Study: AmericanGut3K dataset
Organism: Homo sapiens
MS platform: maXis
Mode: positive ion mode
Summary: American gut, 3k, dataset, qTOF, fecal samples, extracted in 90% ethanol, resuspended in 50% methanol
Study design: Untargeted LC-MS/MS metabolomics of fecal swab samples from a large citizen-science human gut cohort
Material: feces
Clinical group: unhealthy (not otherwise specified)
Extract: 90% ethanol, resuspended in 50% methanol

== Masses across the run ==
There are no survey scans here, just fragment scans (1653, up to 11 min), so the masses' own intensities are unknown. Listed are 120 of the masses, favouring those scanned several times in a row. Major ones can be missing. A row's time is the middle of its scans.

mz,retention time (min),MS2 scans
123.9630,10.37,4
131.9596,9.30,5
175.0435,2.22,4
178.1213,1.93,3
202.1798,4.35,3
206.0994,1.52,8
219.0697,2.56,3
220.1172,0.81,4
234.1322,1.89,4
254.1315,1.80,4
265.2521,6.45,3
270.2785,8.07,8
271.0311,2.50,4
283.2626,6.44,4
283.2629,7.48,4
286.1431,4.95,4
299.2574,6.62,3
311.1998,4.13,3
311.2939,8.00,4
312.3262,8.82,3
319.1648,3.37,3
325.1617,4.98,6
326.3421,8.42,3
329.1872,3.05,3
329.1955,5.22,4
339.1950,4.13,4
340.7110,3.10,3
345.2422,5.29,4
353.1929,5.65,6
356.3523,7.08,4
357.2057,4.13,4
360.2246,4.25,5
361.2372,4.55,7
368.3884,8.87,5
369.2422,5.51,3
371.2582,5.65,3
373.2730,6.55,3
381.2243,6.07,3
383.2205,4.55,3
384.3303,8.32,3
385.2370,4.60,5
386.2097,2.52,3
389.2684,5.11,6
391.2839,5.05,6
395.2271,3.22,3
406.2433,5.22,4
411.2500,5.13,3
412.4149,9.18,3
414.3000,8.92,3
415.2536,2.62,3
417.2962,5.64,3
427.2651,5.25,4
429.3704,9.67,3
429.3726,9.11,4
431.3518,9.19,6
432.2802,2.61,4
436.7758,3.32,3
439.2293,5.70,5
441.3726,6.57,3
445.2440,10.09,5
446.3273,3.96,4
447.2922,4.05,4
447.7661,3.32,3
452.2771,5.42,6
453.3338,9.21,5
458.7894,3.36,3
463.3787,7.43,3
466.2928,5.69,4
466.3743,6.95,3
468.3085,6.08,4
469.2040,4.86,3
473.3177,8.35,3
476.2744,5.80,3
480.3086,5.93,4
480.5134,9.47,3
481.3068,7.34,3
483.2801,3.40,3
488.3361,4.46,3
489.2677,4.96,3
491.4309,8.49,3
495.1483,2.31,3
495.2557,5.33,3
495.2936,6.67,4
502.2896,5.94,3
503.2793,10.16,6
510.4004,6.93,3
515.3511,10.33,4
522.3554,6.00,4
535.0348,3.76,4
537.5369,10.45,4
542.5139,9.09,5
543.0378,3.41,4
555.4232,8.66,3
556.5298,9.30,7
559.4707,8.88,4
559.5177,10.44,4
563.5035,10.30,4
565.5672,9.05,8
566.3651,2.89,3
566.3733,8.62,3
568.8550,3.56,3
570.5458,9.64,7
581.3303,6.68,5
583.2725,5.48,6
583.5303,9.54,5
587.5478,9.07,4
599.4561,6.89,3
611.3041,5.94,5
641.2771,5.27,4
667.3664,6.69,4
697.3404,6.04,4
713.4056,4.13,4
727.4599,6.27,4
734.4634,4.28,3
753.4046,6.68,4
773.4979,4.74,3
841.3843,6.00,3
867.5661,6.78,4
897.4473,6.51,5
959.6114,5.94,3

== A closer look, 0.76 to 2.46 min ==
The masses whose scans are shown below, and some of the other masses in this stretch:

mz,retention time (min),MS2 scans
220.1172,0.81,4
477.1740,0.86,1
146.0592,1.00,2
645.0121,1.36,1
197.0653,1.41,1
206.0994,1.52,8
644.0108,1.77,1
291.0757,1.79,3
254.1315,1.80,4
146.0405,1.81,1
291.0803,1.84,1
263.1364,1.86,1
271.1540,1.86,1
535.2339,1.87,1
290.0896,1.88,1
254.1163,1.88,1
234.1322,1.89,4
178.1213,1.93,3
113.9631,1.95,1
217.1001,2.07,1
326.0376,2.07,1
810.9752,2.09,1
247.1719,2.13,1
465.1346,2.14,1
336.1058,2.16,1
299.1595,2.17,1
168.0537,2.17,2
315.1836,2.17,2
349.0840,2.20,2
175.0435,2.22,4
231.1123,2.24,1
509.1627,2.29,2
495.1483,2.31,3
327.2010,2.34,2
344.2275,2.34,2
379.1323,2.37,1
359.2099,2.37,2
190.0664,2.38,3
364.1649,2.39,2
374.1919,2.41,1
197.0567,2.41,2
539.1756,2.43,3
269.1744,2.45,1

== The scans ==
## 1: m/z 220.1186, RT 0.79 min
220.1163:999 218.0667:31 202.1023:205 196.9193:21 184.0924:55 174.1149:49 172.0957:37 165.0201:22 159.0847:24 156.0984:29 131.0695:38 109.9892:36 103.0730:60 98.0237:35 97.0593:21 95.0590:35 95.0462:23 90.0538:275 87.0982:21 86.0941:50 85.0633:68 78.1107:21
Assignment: Ion formula C9H18NO5+; adduct and structure open. A better scan would help confirm this.

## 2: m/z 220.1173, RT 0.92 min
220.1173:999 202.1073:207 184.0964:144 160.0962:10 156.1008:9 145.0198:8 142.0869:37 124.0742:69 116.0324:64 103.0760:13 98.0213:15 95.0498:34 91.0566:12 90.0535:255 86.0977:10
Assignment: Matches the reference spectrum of pantothenic acid. Formula C9H17NO5, ion [M+H]+, structure CC(C)(CO)C(O)C(=O)NCCC(=O)O.
Peaks:
- 220.1173: precursor
- 202.1073: C9H16NO4+ (loss of H2O)
- 184.0964: C9H14NO3+ (loss of 2 H2O)
- 160.0962: C7H14NO3+ (loss of C2H4O2)
- 156.1008: C8H14NO2+ (loss of CH2O2 + H2O)
- 142.0869: C7H12NO2+ (loss of C2H6O3)
- 124.0742: C7H10NO+
- 116.0324: C4H6NO3+
- 103.0760: C5H11O2+
- 95.0498: C6H7O+
- 90.0535: C3H8NO2+

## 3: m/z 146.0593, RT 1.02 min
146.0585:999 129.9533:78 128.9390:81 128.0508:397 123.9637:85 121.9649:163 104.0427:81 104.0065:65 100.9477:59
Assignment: Tentative composition C9H8NO+.

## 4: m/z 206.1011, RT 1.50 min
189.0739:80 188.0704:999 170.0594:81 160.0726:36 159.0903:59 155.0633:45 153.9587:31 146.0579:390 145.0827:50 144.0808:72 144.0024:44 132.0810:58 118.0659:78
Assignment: Fragments with one fitting formula: 144.0808 C10H10N+, 132.0810 C9H10N+.

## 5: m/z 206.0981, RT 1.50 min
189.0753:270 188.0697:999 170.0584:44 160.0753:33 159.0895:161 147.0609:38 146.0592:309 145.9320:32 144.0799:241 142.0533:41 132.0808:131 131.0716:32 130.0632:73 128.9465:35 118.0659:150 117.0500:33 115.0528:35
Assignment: Fragments with one fitting formula: 144.0799 C10H10N+, 132.0808 C9H10N+.

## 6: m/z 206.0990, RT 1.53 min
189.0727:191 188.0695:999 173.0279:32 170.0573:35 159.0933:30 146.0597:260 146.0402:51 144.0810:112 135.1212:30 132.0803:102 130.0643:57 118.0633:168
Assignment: Fragments with one fitting formula: 144.0810 C10H10N+, 132.0803 C9H10N+, 130.0643 C9H8N+.

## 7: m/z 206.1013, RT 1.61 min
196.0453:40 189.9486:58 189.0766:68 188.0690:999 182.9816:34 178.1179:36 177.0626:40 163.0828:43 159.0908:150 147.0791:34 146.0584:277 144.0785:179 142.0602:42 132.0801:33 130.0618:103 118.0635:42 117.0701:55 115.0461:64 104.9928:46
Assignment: Tentatively Tryptophan, NC(Cc1c[nH]c2ccccc12)C(=O)O (C11H12N2O2, [M+H]+). The selected precursor is its M+1 isotope peak.

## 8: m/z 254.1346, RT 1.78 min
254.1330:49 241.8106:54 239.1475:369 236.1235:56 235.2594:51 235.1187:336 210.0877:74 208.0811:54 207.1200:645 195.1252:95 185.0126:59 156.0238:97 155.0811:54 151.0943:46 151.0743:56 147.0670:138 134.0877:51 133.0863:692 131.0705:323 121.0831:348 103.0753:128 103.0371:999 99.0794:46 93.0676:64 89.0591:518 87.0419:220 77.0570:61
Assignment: Tentative composition C11H21NNaO4+. Another ion of the same compound would help confirm this.
Peaks:
- 254.1330: precursor
- 151.0743: C9H11O2+
- 133.0863: C6H13O3+
- 131.0705: C6H11O3+
- 103.0753: C5H11O2+
- 103.0371: C4H7O3+
- 99.0794: C6H11O+
- 89.0591: C4H9O2+

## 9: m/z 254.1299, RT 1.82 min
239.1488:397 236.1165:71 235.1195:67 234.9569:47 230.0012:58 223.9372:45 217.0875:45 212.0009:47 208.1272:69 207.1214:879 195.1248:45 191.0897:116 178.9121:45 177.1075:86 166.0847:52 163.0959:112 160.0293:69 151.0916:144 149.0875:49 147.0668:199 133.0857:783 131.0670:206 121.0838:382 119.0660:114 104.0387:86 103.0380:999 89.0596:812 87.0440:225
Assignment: Unknown.

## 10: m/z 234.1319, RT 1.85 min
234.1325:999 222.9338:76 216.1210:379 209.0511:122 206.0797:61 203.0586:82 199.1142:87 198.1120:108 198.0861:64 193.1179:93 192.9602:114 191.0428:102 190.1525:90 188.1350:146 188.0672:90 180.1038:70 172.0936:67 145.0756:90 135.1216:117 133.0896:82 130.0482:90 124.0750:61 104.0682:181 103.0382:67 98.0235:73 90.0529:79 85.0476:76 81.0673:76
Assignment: Ion formula C10H20NO5+; adduct and structure open. A better scan would help confirm this.

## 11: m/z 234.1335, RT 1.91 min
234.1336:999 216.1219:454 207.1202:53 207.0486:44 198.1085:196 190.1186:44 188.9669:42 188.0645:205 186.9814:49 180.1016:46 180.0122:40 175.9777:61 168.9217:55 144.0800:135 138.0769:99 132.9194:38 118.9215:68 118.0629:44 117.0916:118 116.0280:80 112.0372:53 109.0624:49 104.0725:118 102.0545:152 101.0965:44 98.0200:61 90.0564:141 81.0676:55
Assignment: Ion C10H20NO5+, likely [M+H]+ of C10H19NO5; structure open.

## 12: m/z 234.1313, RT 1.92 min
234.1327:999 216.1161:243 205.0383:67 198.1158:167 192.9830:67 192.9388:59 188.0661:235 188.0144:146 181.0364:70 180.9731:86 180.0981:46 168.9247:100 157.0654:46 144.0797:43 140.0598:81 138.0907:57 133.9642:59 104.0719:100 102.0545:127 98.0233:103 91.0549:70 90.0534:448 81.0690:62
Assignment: Tentative composition C10H20NO5+. A better scan would help confirm this.

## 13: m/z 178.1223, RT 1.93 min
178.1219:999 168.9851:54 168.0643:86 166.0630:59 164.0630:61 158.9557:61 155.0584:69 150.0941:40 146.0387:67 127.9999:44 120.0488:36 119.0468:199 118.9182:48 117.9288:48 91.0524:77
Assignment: Ion formula C11H16NO+; adduct and structure open. A better scan would help confirm this.

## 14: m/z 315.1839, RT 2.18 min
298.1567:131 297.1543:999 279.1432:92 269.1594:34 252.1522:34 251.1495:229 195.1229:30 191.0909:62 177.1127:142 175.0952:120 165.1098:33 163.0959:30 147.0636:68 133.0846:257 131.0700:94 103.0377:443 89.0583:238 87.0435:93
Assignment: Likely magnesium adduct ion: MgC15H31O3S+.

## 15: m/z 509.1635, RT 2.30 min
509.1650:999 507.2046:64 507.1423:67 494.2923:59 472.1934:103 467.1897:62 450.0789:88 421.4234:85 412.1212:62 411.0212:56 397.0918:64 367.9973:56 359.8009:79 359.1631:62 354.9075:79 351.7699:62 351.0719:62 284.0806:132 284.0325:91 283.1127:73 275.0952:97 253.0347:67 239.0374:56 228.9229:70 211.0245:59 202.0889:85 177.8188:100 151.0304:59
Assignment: Tentative composition C22H30NaO12+. A better scan would help confirm this.

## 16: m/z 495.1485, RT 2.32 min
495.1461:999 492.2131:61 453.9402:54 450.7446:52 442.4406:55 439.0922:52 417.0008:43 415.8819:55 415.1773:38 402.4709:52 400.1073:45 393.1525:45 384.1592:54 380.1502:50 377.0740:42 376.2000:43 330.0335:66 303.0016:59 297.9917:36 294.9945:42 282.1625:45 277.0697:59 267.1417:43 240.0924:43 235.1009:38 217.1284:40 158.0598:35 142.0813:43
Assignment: Tentative composition C19H28KN4O9+. Another ion of the same compound would help confirm this.
Peaks:
- 495.1461: precursor
- 415.1773: C17H27N4O8+ (loss of C2HKO)
- 400.1073: C14H23KN3O8+ (loss of C5H5NO)
- 393.1525: C16H26KN4O5+
- 377.0740: C15H18KN2O7+
- 294.9945: C9H8KN2O7+
- 235.1009: C7H15N4O5+
- 217.1284: C8H17N4O3+
- 158.0598: C10H8NO+

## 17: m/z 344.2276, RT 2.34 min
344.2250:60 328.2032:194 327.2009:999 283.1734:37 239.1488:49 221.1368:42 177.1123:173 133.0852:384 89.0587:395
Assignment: [M+NH4]+ of C14H30O8: heptaethylene glycol, OCCOCCOCCOCCOCCOCCOCCO.
Ranked candidates for C14H30O8 [M+NH4]+:
- heptaethylene glycol, OCCOCCOCCOCCOCCOCCOCCO, p=0.97
- not listed, p=0.03
Peaks:
- 344.2250: precursor
- 327.2009: C14H31O8+ (loss of NH3)
- 239.1488: C10H23O6+
- 177.1123: C8H17O4+
- 133.0852: C6H13O3+
- 89.0587: C4H9O2+

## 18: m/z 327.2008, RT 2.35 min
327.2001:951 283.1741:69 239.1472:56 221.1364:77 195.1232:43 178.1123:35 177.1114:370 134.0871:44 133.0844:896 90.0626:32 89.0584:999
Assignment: Appears at about the same time as scan 17, and the two masses fit one molecule, C14H30O8, as [M+NH4]+ there and [M+H]+ here. That would make the ion C14H31O8+.
Peaks:
- 327.2001: precursor
- 283.1741: C12H27O7+ (loss of C2H4O)
- 239.1472: C10H23O6+ (loss of C4H8O2)
- 221.1364: C10H21O5+
- 195.1232: C8H19O5+
- 177.1114: C8H17O4+
- 133.0844: C6H13O3+
- 89.0584: C4H9O2+

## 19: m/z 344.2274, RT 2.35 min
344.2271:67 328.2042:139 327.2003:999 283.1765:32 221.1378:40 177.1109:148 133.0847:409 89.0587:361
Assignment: [M+NH4]+ of C14H30O8: heptaethylene glycol, OCCOCCOCCOCCOCCOCCOCCO.
Ranked candidates for C14H30O8 [M+NH4]+:
- heptaethylene glycol, OCCOCCOCCOCCOCCOCCOCCO, p=0.97
- not listed, p=0.03
Peaks:
- 344.2271: precursor
- 327.2003: C14H31O8+ (loss of NH3)
- 177.1109: C8H17O4+
- 133.0847: C6H13O3+
- 89.0587: C4H9O2+

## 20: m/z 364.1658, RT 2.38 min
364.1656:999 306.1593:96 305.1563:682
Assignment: Ion formula C21H22N3O3+; adduct and structure open. A better scan would help confirm this.

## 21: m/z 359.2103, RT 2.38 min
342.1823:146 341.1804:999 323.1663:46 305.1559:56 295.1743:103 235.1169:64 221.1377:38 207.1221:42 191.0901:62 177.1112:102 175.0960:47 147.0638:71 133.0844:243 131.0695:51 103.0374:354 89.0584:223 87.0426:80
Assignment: Likely magnesium adduct ion: MgC17H35O4S+.

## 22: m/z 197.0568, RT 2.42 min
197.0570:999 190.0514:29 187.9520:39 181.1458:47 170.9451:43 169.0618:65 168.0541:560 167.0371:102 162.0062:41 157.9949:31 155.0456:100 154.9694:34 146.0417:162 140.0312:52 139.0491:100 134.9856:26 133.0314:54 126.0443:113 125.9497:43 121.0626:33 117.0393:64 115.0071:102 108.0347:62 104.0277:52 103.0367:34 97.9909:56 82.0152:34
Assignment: Tentative composition C11H10NaO2+. Another ion of the same compound would help confirm this.
Peaks:
- 197.0570: precursor
- 169.0618: C10H10NaO+ (loss of CO)
- 155.0456: C9H8NaO+ (loss of C2H2O)

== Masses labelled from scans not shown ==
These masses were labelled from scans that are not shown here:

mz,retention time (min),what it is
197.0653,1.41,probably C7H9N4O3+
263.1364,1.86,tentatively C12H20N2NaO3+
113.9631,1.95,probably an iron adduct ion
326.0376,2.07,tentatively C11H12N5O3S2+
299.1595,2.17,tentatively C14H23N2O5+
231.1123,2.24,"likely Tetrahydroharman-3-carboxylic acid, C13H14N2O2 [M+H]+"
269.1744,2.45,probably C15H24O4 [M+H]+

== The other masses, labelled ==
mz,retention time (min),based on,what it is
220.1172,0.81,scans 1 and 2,"putatively pantothenic acid, C9H17NO5 [M+H]+"
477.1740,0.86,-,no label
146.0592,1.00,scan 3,tentatively C9H8NO+
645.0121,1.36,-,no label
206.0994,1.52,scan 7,perhaps an isotope peak of C11H13N2O2+
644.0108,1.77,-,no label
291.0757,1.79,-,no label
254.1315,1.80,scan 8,tentatively C11H21NNaO4+
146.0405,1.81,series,"likely a PEG-type polymer or detergent, one of a series 44.026 Da apart in neutral mass"
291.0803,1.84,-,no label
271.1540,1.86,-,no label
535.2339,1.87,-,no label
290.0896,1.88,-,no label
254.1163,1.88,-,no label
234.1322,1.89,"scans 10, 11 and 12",probably C10H19NO5 [M+H]+
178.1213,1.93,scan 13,probably C11H16NO+
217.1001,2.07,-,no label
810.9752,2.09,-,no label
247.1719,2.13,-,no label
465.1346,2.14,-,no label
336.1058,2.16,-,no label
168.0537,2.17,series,"likely a PEG-type polymer or detergent, one of a series 44.026 Da apart in neutral mass"
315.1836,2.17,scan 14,"probably a magnesium adduct ion, in a PEG-type series, so probably a contaminant"
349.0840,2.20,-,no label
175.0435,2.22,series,"likely a PEG-type polymer or detergent, one of a series 44.026 Da apart in neutral mass"
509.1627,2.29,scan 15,tentatively C22H30NaO12+
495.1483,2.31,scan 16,tentatively C19H28KN4O9+
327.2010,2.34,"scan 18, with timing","probably [M+H]+ of the molecule that gives 344.2275 (heptaethylene glycol), usually a lab contaminant"
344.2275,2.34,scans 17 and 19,"heptaethylene glycol, C14H30O8 [M+NH4]+, usually a lab contaminant"
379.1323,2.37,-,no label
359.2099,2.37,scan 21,"probably a magnesium adduct ion, in a PEG-type series, so probably a contaminant"
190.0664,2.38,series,"likely a PEG-type polymer or detergent, one of a series 44.026 Da apart in neutral mass"
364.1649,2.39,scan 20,probably C21H22N3O3+
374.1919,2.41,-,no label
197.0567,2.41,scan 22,"tentatively C11H10NaO2+, in a PEG-type series, so probably a contaminant"
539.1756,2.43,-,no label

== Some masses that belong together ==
- At 2.34 min, 2 masses probably come from one molecule, heptaethylene glycol (C14H30O8), usually a lab contaminant: 344.2275 [M+NH4]+ and 327.2010 [M+H]+.